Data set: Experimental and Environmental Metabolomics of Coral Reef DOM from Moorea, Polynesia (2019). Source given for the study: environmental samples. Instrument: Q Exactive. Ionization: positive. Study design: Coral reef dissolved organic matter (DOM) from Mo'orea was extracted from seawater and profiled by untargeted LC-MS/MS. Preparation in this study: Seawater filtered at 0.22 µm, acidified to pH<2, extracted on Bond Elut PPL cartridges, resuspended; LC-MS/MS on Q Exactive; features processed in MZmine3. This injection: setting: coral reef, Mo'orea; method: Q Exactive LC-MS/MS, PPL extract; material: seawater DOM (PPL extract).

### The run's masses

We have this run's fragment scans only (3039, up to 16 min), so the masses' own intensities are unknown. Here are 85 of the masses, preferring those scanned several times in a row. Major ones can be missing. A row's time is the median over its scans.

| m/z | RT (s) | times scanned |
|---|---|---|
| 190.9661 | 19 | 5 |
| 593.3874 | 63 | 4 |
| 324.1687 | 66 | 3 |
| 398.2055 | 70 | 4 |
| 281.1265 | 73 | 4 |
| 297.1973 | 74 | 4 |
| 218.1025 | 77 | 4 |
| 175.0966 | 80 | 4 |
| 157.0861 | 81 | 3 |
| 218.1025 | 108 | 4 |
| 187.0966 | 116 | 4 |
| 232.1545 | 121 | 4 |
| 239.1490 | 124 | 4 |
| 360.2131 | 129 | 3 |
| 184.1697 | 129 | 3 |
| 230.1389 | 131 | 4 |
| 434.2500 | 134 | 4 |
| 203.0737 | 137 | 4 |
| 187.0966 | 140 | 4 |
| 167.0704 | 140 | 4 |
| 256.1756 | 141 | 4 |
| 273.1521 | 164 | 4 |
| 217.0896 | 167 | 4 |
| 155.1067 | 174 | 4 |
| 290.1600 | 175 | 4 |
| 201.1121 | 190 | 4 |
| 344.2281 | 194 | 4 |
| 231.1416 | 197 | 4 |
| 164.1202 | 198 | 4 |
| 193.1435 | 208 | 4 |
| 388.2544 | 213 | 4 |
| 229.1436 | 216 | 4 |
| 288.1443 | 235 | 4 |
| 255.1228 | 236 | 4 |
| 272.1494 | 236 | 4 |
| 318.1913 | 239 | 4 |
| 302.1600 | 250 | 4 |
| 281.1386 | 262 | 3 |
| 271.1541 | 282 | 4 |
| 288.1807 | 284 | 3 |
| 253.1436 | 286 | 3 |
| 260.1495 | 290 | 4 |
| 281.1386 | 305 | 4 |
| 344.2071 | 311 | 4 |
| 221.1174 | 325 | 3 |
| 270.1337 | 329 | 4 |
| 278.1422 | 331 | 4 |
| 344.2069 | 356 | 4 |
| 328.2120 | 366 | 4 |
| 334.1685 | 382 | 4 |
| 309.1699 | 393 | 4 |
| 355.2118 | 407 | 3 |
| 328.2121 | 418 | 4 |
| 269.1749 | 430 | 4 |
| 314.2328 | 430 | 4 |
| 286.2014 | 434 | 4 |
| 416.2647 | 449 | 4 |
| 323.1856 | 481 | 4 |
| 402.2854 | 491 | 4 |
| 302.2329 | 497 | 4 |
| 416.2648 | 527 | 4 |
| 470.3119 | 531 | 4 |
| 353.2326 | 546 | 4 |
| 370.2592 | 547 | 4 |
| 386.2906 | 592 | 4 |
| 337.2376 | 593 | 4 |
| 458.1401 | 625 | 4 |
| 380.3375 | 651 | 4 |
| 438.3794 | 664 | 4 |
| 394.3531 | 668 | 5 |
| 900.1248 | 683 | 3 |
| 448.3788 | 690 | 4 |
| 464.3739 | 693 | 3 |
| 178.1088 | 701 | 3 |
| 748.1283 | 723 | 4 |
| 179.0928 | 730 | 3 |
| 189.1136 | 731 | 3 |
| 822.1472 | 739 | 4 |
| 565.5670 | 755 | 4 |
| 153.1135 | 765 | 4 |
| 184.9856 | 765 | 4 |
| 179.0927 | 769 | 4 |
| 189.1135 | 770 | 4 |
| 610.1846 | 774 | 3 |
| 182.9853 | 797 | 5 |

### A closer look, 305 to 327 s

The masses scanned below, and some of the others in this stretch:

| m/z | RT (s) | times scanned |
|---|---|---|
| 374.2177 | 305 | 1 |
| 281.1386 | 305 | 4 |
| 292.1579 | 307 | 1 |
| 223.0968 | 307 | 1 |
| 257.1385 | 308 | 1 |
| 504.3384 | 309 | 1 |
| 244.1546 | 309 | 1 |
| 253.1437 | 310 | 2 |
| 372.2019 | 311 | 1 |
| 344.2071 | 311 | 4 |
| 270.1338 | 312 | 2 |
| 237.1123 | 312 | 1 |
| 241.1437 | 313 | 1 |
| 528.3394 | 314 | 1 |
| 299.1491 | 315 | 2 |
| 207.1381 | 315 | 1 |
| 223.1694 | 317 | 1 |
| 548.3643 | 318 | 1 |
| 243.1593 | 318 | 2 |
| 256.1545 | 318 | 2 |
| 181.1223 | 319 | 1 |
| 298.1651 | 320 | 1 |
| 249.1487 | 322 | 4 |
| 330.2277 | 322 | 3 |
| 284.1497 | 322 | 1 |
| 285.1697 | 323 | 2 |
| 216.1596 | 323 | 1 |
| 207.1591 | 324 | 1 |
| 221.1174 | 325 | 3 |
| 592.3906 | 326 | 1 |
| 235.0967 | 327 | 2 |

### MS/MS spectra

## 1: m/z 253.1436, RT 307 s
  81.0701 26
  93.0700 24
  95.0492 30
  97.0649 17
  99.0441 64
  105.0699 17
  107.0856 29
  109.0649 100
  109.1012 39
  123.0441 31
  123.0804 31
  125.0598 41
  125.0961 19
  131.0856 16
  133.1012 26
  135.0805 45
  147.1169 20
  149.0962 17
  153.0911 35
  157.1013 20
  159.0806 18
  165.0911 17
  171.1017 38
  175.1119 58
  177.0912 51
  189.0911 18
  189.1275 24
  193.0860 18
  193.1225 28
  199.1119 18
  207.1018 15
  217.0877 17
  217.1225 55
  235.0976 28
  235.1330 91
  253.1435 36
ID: Ion formula C14H21O4+; adduct and structure open.
Annotated peaks:
253.1435: precursor
235.1330: C14H19O3+ (H2O lost)
217.1225: C14H17O2+ (2 H2O lost)
207.1018: C12H15O3+ (C2H6O lost)
199.1119: C14H15O+ (3 H2O lost)
193.1225: C12H17O2+ (C2H4O2 lost)
193.0860: C11H13O3+ (C3H8O lost)
189.1275: C13H17O+ (CH2O2 + H2O lost)
189.0911: C12H13O2+
177.0912: C11H13O2+ (C3H8O2 lost)
175.1119: C12H15O+ (C2H6O3 lost)
171.1017: C9H15O3+ (C5H6O lost)
165.0911: C10H13O2+ (C4H8O2 lost)
159.0806: C11H11O+
157.1013: C12H13+
153.0911: C9H13O2+
147.1169: C11H15+
131.0856: C10H11+
125.0961: C8H13O+
125.0598: C7H9O2+
123.0441: C7H7O2+
109.1012: C8H13+
109.0649: C7H9O+
107.0856: C8H11+
105.0699: C8H9+
99.0441: C5H7O2+
97.0649: C6H9O+
95.0492: C6H7O+
93.0700: C7H9+
81.0701: C6H9+

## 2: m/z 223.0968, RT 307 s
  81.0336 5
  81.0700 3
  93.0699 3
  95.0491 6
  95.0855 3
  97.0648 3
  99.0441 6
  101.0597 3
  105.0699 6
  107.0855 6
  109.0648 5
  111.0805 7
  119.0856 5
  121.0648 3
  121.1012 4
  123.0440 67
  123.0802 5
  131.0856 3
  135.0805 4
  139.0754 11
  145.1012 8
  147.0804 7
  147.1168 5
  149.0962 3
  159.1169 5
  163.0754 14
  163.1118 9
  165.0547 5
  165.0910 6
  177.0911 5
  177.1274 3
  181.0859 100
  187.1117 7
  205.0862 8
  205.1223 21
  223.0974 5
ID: Ion formula C12H15O4+; adduct and structure open.
Annotated peaks:
223.0974: precursor
205.0862: C12H13O3+ (H2O lost)
181.0859: C10H13O3+ (C2H2O lost)
177.0911: C11H13O2+ (CH2O2 lost)
165.0910: C10H13O2+ (C2H2O2 lost)
165.0547: C9H9O3+ (C3H6O lost)
163.0754: C10H11O2+ (C2H4O2 lost)
147.0804: C10H11O+ (C2H4O3 lost)
139.0754: C8H11O2+ (C4H4O2 lost)
123.0440: C7H7O2+
119.0856: C9H11+
111.0805: C7H11O+
109.0648: C7H9O+
107.0855: C8H11+
105.0699: C8H9+
99.0441: C5H7O2+
95.0491: C6H7O+
81.0336: C5H5O+

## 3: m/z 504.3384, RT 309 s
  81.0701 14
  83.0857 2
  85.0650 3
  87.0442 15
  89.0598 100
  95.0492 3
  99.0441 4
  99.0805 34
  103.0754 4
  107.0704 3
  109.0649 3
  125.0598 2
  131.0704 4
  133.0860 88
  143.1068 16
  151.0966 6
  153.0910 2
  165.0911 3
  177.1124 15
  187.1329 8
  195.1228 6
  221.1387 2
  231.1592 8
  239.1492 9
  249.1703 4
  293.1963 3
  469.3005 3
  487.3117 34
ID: Likely formula C22H46O11 ([M+NH4]+, ion C22H50NO11+). Class: Organooxygen compounds.
Annotated peaks:
487.3117: C22H47O11+ (NH3 lost)
239.1492: C10H23O6+
231.1592: C12H23O4+
195.1228: C8H19O5+
187.1329: C10H19O3+
177.1124: C8H17O4+
151.0966: C6H15O4+
143.1068: C8H15O2+
131.0704: C6H11O3+
103.0754: C5H11O2+
99.0805: C6H11O+
89.0598: C4H9O2+
87.0442: C4H7O2+
81.0701: C6H9+

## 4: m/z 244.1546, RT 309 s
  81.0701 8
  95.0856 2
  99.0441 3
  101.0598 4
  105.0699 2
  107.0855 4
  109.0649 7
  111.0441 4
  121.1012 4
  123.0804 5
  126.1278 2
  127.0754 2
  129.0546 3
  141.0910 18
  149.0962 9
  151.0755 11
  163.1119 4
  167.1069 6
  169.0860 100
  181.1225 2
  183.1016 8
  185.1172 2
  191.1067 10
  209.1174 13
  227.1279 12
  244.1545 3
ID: Ion formula C12H22NO4+; adduct and structure open.
Annotated peaks:
244.1545: precursor
227.1279: C12H19O4+ (NH3 lost)
209.1174: C12H17O3+ (H2O + NH3 lost)
191.1067: C12H15O2+ (2 H2O + NH3 lost)
183.1016: C10H15O3+ (C2H7NO lost)
169.0860: C9H13O3+ (C3H9NO lost)
167.1069: C10H15O2+ (C2H7NO2 lost)
151.0755: C9H11O2+
141.0910: C8H13O2+
109.0649: C7H9O+
107.0855: C8H11+
81.0701: C6H9+

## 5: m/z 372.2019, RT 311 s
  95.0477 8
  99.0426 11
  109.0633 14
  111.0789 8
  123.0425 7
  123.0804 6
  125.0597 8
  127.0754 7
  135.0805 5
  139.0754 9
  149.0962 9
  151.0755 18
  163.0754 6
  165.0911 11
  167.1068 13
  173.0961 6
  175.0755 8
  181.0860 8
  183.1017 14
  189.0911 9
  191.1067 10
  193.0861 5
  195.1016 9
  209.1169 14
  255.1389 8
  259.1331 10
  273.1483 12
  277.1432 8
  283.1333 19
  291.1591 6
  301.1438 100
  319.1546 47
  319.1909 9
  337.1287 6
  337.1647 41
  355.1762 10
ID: Likely formula C18H26O7 ([M+NH4]+, ion C18H30NO7+).
Annotated peaks:
355.1762: C18H27O7+ (NH3 lost)
337.1647: C18H25O6+ (H2O + NH3 lost)
319.1546: C18H23O5+ (2 H2O + NH3 lost)
301.1438: C18H21O4+
291.1591: C17H23O4+
283.1333: C18H19O3+
277.1432: C16H21O4+
273.1483: C17H21O3+
259.1331: C16H19O3+
255.1389: C17H19O2+
209.1169: C12H17O3+
195.1016: C11H15O3+
193.0861: C11H13O3+
191.1067: C12H15O2+
189.0911: C12H13O2+
183.1017: C10H15O3+
181.0860: C10H13O3+
175.0755: C11H11O2+
173.0961: C12H13O+
167.1068: C10H15O2+
165.0911: C10H13O2+
163.0754: C10H11O2+
151.0755: C9H11O2+
139.0754: C8H11O2+
127.0754: C7H11O2+
125.0597: C7H9O2+

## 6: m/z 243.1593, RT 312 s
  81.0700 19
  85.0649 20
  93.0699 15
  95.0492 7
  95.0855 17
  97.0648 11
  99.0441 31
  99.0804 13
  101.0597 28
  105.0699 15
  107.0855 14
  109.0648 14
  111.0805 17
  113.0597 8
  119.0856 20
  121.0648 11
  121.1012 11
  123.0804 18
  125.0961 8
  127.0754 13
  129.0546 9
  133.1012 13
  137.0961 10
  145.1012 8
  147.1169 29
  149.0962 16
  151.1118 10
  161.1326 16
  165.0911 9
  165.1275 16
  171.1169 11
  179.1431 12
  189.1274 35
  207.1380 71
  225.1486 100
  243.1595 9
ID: Likely formula C13H22O4 ([M+H]+, ion C13H23O4+).
Annotated peaks:
243.1595: precursor
225.1486: C13H21O3+ (H2O lost)
207.1380: C13H19O2+ (2 H2O lost)
189.1274: C13H17O+ (3 H2O lost)
179.1431: C12H19O+ (CH2O2 + H2O lost)
171.1169: C13H15+
165.1275: C11H17O+ (C2H6O3 lost)
165.0911: C10H13O2+
161.1326: C12H17+
151.1118: C10H15O+ (C3H8O3 lost)
147.1169: C11H15+
137.0961: C9H13O+
129.0546: C6H9O3+
127.0754: C7H11O2+
125.0961: C8H13O+
121.0648: C8H9O+
119.0856: C9H11+
113.0597: C6H9O2+
111.0805: C7H11O+
109.0648: C7H9O+
107.0855: C8H11+
105.0699: C8H9+
101.0597: C5H9O2+
99.0804: C6H11O+
99.0441: C5H7O2+
97.0648: C6H9O+
95.0855: C7H11+
95.0492: C6H7O+
93.0699: C7H9+
85.0649: C5H9O+
81.0700: C6H9+

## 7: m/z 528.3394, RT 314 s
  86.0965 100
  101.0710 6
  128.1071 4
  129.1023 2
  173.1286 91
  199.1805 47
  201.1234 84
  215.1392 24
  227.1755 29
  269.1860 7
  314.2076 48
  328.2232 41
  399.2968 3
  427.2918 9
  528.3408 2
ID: Likely formula C25H45N5O7 ([M+H]+, ion C25H46N5O7+).
Annotated peaks:
528.3408: precursor
427.2918: C21H39N4O5+
328.2232: C16H30N3O4+
314.2076: C15H28N3O4+
269.1860: C14H25N2O3+
227.1755: C12H23N2O2+
215.1392: C10H19N2O3+
201.1234: C9H17N2O3+
199.1805: C11H23N2O+
173.1286: C8H17N2O2+
101.0710: C4H9N2O+
86.0965: C5H12N+

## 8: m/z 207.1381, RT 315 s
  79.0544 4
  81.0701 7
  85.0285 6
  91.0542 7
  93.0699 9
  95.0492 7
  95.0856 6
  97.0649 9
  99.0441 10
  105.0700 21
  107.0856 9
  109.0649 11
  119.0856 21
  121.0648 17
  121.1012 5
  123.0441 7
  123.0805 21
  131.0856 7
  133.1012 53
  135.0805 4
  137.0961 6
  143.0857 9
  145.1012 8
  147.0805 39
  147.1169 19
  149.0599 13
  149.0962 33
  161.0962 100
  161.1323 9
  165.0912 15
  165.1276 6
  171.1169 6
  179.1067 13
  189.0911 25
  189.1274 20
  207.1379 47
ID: Appears at about the same time as scan 6, and together they fit one molecule, C13H22O4, as [M+H]+ there and [M+H-2H2O]+ here. So this ion is probably C13H19O2+.
Annotated peaks:
207.1379: precursor
189.1274: C13H17O+ (H2O lost)
179.1067: C11H15O2+ (C2H4 lost)
171.1169: C13H15+ (2 H2O lost)
165.1276: C11H17O+ (C2H2O lost)
165.0912: C10H13O2+ (C3H6 lost)
161.1323: C12H17+ (CH2O2 lost)
161.0962: C11H13O+ (C2H6O lost)
149.0599: C9H9O2+ (C4H10 lost)
147.1169: C11H15+ (C2H4O2 lost)
147.0805: C10H11O+ (C3H8O lost)
143.0857: C11H11+
137.0961: C9H13O+ (C4H6O lost)
131.0856: C10H11+ (C3H8O2 lost)
123.0441: C7H7O2+ (C6H12 lost)
121.0648: C8H9O+ (C5H10O lost)
119.0856: C9H11+ (C4H8O2 lost)
109.0649: C7H9O+ (C6H10O lost)
107.0856: C8H11+
105.0700: C8H9+
99.0441: C5H7O2+
97.0649: C6H9O+
95.0856: C7H11+
95.0492: C6H7O+
93.0699: C7H9+
91.0542: C7H7+
85.0285: C4H5O2+
81.0701: C6H9+

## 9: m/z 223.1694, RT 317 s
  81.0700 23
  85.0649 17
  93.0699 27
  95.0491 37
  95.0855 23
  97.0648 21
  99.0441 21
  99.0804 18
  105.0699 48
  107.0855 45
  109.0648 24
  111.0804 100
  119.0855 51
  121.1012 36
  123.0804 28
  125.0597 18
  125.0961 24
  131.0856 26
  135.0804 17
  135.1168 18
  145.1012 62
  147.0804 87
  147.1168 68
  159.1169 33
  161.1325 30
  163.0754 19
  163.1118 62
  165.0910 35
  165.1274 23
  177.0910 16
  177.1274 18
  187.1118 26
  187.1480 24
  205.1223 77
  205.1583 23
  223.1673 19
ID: Ion formula C14H23O2+; adduct and structure open.
Annotated peaks:
223.1673: precursor
205.1583: C14H21O+ (H2O lost)
187.1480: C14H19+ (2 H2O lost)
177.1274: C12H17O+ (C2H6O lost)
165.1274: C11H17O+ (C3H6O lost)
165.0910: C10H13O2+ (C4H10 lost)
163.1118: C11H15O+ (C3H8O lost)
161.1325: C12H17+ (C2H6O2 lost)
159.1169: C12H15+
147.1168: C11H15+ (C3H8O2 lost)
135.1168: C10H15+ (C4H8O2 lost)
125.0961: C8H13O+ (C6H10O lost)
125.0597: C7H9O2+ (C7H14 lost)
119.0855: C9H11+
111.0804: C7H11O+
109.0648: C7H9O+
107.0855: C8H11+
105.0699: C8H9+
99.0804: C6H11O+
99.0441: C5H7O2+
97.0648: C6H9O+
95.0855: C7H11+
95.0491: C6H7O+
93.0699: C7H9+
85.0649: C5H9O+
81.0700: C6H9+

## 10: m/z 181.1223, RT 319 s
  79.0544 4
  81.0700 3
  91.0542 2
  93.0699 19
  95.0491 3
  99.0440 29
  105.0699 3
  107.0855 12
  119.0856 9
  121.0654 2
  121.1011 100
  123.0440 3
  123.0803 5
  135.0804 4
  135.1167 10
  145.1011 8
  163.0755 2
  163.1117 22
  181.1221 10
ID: Ion formula C11H17O2+; adduct and structure open.
Annotated peaks:
181.1221: precursor
163.1117: C11H15O+ (H2O lost)
135.1167: C10H15+ (CH2O2 lost)
119.0856: C9H11+ (C2H6O2 lost)
107.0855: C8H11+ (C3H6O2 lost)
99.0440: C5H7O2+ (C6H10 lost)
93.0699: C7H9+ (C4H8O2 lost)

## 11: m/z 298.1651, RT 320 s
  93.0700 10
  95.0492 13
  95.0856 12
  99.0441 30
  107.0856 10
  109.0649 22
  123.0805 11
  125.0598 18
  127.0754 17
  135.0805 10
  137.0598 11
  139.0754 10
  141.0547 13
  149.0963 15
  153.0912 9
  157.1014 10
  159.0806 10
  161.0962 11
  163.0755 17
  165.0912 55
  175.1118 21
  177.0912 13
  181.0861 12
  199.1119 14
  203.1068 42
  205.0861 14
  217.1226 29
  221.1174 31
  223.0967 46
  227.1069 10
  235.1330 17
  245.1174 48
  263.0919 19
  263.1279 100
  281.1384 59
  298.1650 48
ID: Likely formula C15H20O5 ([M+NH4]+, ion C15H24NO5+).
Annotated peaks:
298.1650: precursor
281.1384: C15H21O5+ (NH3 lost)
263.1279: C15H19O4+ (H2O + NH3 lost)
245.1174: C15H17O3+ (2 H2O + NH3 lost)
235.1330: C14H19O3+ (CH5NO2 lost)
227.1069: C15H15O2+
223.0967: C12H15O4+ (C3H9NO lost)
221.1174: C13H17O3+ (C2H7NO2 lost)
217.1226: C14H17O2+
205.0861: C12H13O3+
203.1068: C13H15O2+
199.1119: C14H15O+
181.0861: C10H13O3+
177.0912: C11H13O2+
175.1118: C12H15O+
165.0912: C10H13O2+
163.0755: C10H11O2+
161.0962: C11H13O+
159.0806: C11H11O+
157.1014: C12H13+
153.0912: C9H13O2+
141.0547: C7H9O3+
139.0754: C8H11O2+
137.0598: C8H9O2+
127.0754: C7H11O2+
125.0598: C7H9O2+
109.0649: C7H9O+
107.0856: C8H11+
99.0441: C5H7O2+
95.0856: C7H11+
95.0492: C6H7O+
93.0700: C7H9+

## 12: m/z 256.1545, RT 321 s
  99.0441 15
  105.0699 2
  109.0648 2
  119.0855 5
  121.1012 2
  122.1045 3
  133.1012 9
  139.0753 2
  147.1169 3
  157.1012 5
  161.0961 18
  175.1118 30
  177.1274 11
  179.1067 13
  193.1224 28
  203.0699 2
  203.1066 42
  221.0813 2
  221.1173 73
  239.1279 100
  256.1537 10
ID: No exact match. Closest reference: Ambrosic acid, C=C(C(=O)O)C1CC2(C)C(=O)CCC23OC1CC3C ([M+NH4]+ 282.1700), shifted by -26.0157 (-C2H2). Ion C13H22NO4+, neutral C13H18O4. Likely change: C2H2 fewer. The link is tentative.
Annotated peaks:
256.1537: precursor
239.1279: C13H19O4+ (NH3 lost)
221.1173: C13H17O3+ (H2O + NH3 lost)
203.1066: C13H15O2+ (2 H2O + NH3 lost)
193.1224: C12H17O2+ (CH5NO2 lost)
177.1274: C12H17O+ (CH5NO3 lost)
175.1118: C12H15O+
161.0961: C11H13O+
157.1012: C12H13+
147.1169: C11H15+
119.0855: C9H11+
109.0648: C7H9O+
105.0699: C8H9+
99.0441: C5H7O2+

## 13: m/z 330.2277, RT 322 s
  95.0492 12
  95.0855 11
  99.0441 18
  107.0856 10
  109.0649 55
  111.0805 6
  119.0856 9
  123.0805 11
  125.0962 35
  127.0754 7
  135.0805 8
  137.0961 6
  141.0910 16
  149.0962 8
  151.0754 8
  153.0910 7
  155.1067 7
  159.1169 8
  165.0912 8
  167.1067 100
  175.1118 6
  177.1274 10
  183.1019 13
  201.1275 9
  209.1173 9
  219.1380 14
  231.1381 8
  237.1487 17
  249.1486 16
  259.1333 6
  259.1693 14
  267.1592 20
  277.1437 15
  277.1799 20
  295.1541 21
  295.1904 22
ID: Likely formula C17H28O5 ([M+NH4]+, ion C17H32NO5+).
Annotated peaks:
295.1904: C17H27O4+ (H2O + NH3 lost)
277.1799: C17H25O3+ (2 H2O + NH3 lost)
267.1592: C15H23O4+
259.1693: C17H23O2+
249.1486: C15H21O3+
237.1487: C14H21O3+
231.1381: C15H19O2+
219.1380: C14H19O2+
201.1275: C14H17O+
183.1019: C10H15O3+
177.1274: C12H17O+
175.1118: C12H15O+
167.1067: C10H15O2+
165.0912: C10H13O2+
159.1169: C12H15+
155.1067: C9H15O2+
153.0910: C9H13O2+
151.0754: C9H11O2+
141.0910: C8H13O2+
137.0961: C9H13O+
127.0754: C7H11O2+
125.0962: C8H13O+
119.0856: C9H11+
111.0805: C7H11O+
109.0649: C7H9O+
107.0856: C8H11+
99.0441: C5H7O2+
95.0855: C7H11+
95.0492: C6H7O+

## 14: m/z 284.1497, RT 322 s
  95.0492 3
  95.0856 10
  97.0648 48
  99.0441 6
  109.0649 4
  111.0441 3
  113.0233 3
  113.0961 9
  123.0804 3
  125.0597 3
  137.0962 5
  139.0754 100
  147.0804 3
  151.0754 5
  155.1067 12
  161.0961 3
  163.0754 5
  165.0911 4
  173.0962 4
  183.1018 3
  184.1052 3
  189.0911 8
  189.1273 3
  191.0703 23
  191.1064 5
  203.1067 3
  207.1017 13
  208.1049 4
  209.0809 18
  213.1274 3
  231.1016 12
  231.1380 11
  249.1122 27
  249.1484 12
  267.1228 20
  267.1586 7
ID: Likely formula C14H18O5 ([M+NH4]+, ion C14H22NO5+).
Annotated peaks:
267.1228: C14H19O5+ (NH3 lost)
249.1122: C14H17O4+ (H2O + NH3 lost)
231.1016: C14H15O3+ (2 H2O + NH3 lost)
209.0809: C11H13O4+ (C3H9NO lost)
207.1017: C12H15O3+ (C2H7NO2 lost)
191.1064: C12H15O2+ (C2H7NO3 lost)
191.0703: C11H11O3+
189.0911: C12H13O2+
163.0754: C10H11O2+
155.1067: C9H15O2+
151.0754: C9H11O2+
139.0754: C8H11O2+
137.0962: C9H13O+
113.0961: C7H13O+
109.0649: C7H9O+
99.0441: C5H7O2+
97.0648: C6H9O+
95.0856: C7H11+

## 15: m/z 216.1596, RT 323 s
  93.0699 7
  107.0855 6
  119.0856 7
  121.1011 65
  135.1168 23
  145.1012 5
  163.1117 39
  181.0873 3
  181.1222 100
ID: Likely formula C11H18O3 ([M+NH4]+, ion C11H22NO3+).
Possible structures for C11H18O3 [M+NH4]+ (probability):
5-(6-oxoheptyl)oxolan-2-one, CC(=O)CCCCCC1CCC(=O)O1, p=30%
undecane-2,5,10-trione, CC(=O)CCCCC(=O)CCC(C)=O, p=12%
CC(=O)CCCCC1OC(=O)CC1C (in silico), p=4%
not listed, p=54%
Annotated peaks:
181.1222: C11H17O2+ (H2O + NH3 lost)
163.1117: C11H15O+ (2 H2O + NH3 lost)
135.1168: C10H15+
119.0856: C9H11+
107.0855: C8H11+
93.0699: C7H9+

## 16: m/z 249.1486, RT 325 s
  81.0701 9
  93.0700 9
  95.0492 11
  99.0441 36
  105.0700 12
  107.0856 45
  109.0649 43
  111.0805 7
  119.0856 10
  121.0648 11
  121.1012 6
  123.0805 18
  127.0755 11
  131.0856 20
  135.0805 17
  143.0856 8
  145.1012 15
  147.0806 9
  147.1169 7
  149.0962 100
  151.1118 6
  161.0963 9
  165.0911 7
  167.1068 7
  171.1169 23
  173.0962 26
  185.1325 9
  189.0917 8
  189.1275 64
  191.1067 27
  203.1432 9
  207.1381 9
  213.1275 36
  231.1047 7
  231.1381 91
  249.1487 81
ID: Ion formula C15H21O3+; adduct and structure open.
Annotated peaks:
249.1487: precursor
231.1381: C15H19O2+ (H2O lost)
213.1275: C15H17O+ (2 H2O lost)
207.1381: C13H19O2+ (C2H2O lost)
203.1432: C14H19O+ (CH2O2 lost)
191.1067: C12H15O2+ (C3H6O lost)
189.1275: C13H17O+ (C2H4O2 lost)
189.0917: C12H13O2+ (C3H8O lost)
185.1325: C14H17+ (CH2O2 + H2O lost)
173.0962: C12H13O+ (C3H8O2 lost)
171.1169: C13H15+ (C2H6O3 lost)
167.1068: C10H15O2+ (C5H6O lost)
165.0911: C10H13O2+ (C5H8O lost)
161.0963: C11H13O+ (C4H8O2 lost)
151.1118: C10H15O+ (C5H6O2 lost)
147.1169: C11H15+
147.0806: C10H11O+
143.0856: C11H11+
131.0856: C10H11+
127.0755: C7H11O2+
121.0648: C8H9O+
119.0856: C9H11+
111.0805: C7H11O+
109.0649: C7H9O+
107.0856: C8H11+
105.0700: C8H9+
99.0441: C5H7O2+
95.0492: C6H7O+
93.0700: C7H9+
81.0701: C6H9+

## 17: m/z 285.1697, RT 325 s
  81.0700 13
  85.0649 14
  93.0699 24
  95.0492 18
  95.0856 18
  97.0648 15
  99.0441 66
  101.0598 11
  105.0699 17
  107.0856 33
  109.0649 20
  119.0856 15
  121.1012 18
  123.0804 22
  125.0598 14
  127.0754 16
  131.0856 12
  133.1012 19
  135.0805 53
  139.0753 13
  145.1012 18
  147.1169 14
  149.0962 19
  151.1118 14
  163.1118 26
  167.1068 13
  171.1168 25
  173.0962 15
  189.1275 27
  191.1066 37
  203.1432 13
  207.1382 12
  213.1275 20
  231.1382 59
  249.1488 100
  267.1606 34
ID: Ion formula C15H25O5+; adduct and structure open.
Annotated peaks:
249.1488: C15H21O3+ (2 H2O lost)
231.1382: C15H19O2+ (3 H2O lost)
213.1275: C15H17O+
207.1382: C13H19O2+ (C2H6O3 lost)
203.1432: C14H19O+
191.1066: C12H15O2+
189.1275: C13H17O+
173.0962: C12H13O+
171.1168: C13H15+
167.1068: C10H15O2+
163.1118: C11H15O+
151.1118: C10H15O+
147.1169: C11H15+
139.0753: C8H11O2+
131.0856: C10H11+
127.0754: C7H11O2+
125.0598: C7H9O2+
119.0856: C9H11+
109.0649: C7H9O+
107.0856: C8H11+
105.0699: C8H9+
101.0598: C5H9O2+
99.0441: C5H7O2+
97.0648: C6H9O+
95.0856: C7H11+
95.0492: C6H7O+
93.0699: C7H9+
85.0649: C5H9O+
81.0700: C6H9+

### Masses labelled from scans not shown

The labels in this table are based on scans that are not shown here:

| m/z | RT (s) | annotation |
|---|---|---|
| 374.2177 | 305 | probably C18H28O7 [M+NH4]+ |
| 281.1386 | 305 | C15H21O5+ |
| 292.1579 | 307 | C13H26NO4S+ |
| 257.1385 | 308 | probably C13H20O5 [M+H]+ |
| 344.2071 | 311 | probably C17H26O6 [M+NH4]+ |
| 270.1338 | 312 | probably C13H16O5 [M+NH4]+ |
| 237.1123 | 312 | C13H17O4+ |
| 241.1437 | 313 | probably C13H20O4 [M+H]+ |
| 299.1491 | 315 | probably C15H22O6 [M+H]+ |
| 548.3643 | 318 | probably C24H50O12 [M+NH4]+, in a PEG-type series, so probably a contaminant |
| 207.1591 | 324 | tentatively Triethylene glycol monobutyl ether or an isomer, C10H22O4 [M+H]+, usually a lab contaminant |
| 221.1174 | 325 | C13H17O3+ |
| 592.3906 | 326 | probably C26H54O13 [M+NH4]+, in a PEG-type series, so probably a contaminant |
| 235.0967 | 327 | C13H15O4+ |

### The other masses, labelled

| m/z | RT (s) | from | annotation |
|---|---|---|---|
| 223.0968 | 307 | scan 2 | C12H15O4+ |
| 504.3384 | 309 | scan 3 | probably C22H46O11 [M+NH4]+, in a PEG-type series, so probably a contaminant |
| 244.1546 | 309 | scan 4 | C12H22NO4+ |
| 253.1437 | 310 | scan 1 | C14H21O4+ |
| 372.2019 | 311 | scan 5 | probably C18H26O7 [M+NH4]+ |
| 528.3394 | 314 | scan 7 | probably C25H45N5O7 [M+H]+ |
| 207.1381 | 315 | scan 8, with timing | probably [M+H-2H2O]+ of the molecule that gives 243.1593 (C13H22O4) |
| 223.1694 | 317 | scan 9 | C14H23O2+ |
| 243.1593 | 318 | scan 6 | probably C13H22O4 [M+H]+ |
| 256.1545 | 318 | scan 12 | probably C13H18O4 [M+NH4]+ |
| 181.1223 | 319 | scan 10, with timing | probably [M+H-H2O]+ of the molecule that gives 216.1596 (C11H18O3) |
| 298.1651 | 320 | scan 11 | probably C15H20O5 [M+NH4]+ |
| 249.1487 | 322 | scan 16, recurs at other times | C15H21O3+ (perhaps background, or a peak's tail) |
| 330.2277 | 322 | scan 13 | probably C17H28O5 [M+NH4]+ |
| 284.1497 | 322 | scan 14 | probably C14H18O5 [M+NH4]+ |
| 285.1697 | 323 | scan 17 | C15H25O5+ |
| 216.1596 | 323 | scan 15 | probably C11H18O3 [M+NH4]+ |

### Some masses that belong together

- At 318 s, 2 masses probably come from one molecule, C13H22O4: 243.1593 [M+H]+ and 207.1381 [M+H-2H2O]+.
- At 323 s, 2 masses probably come from one molecule, C11H18O3: 216.1596 [M+NH4]+ and 181.1223 [M+H-H2O]+.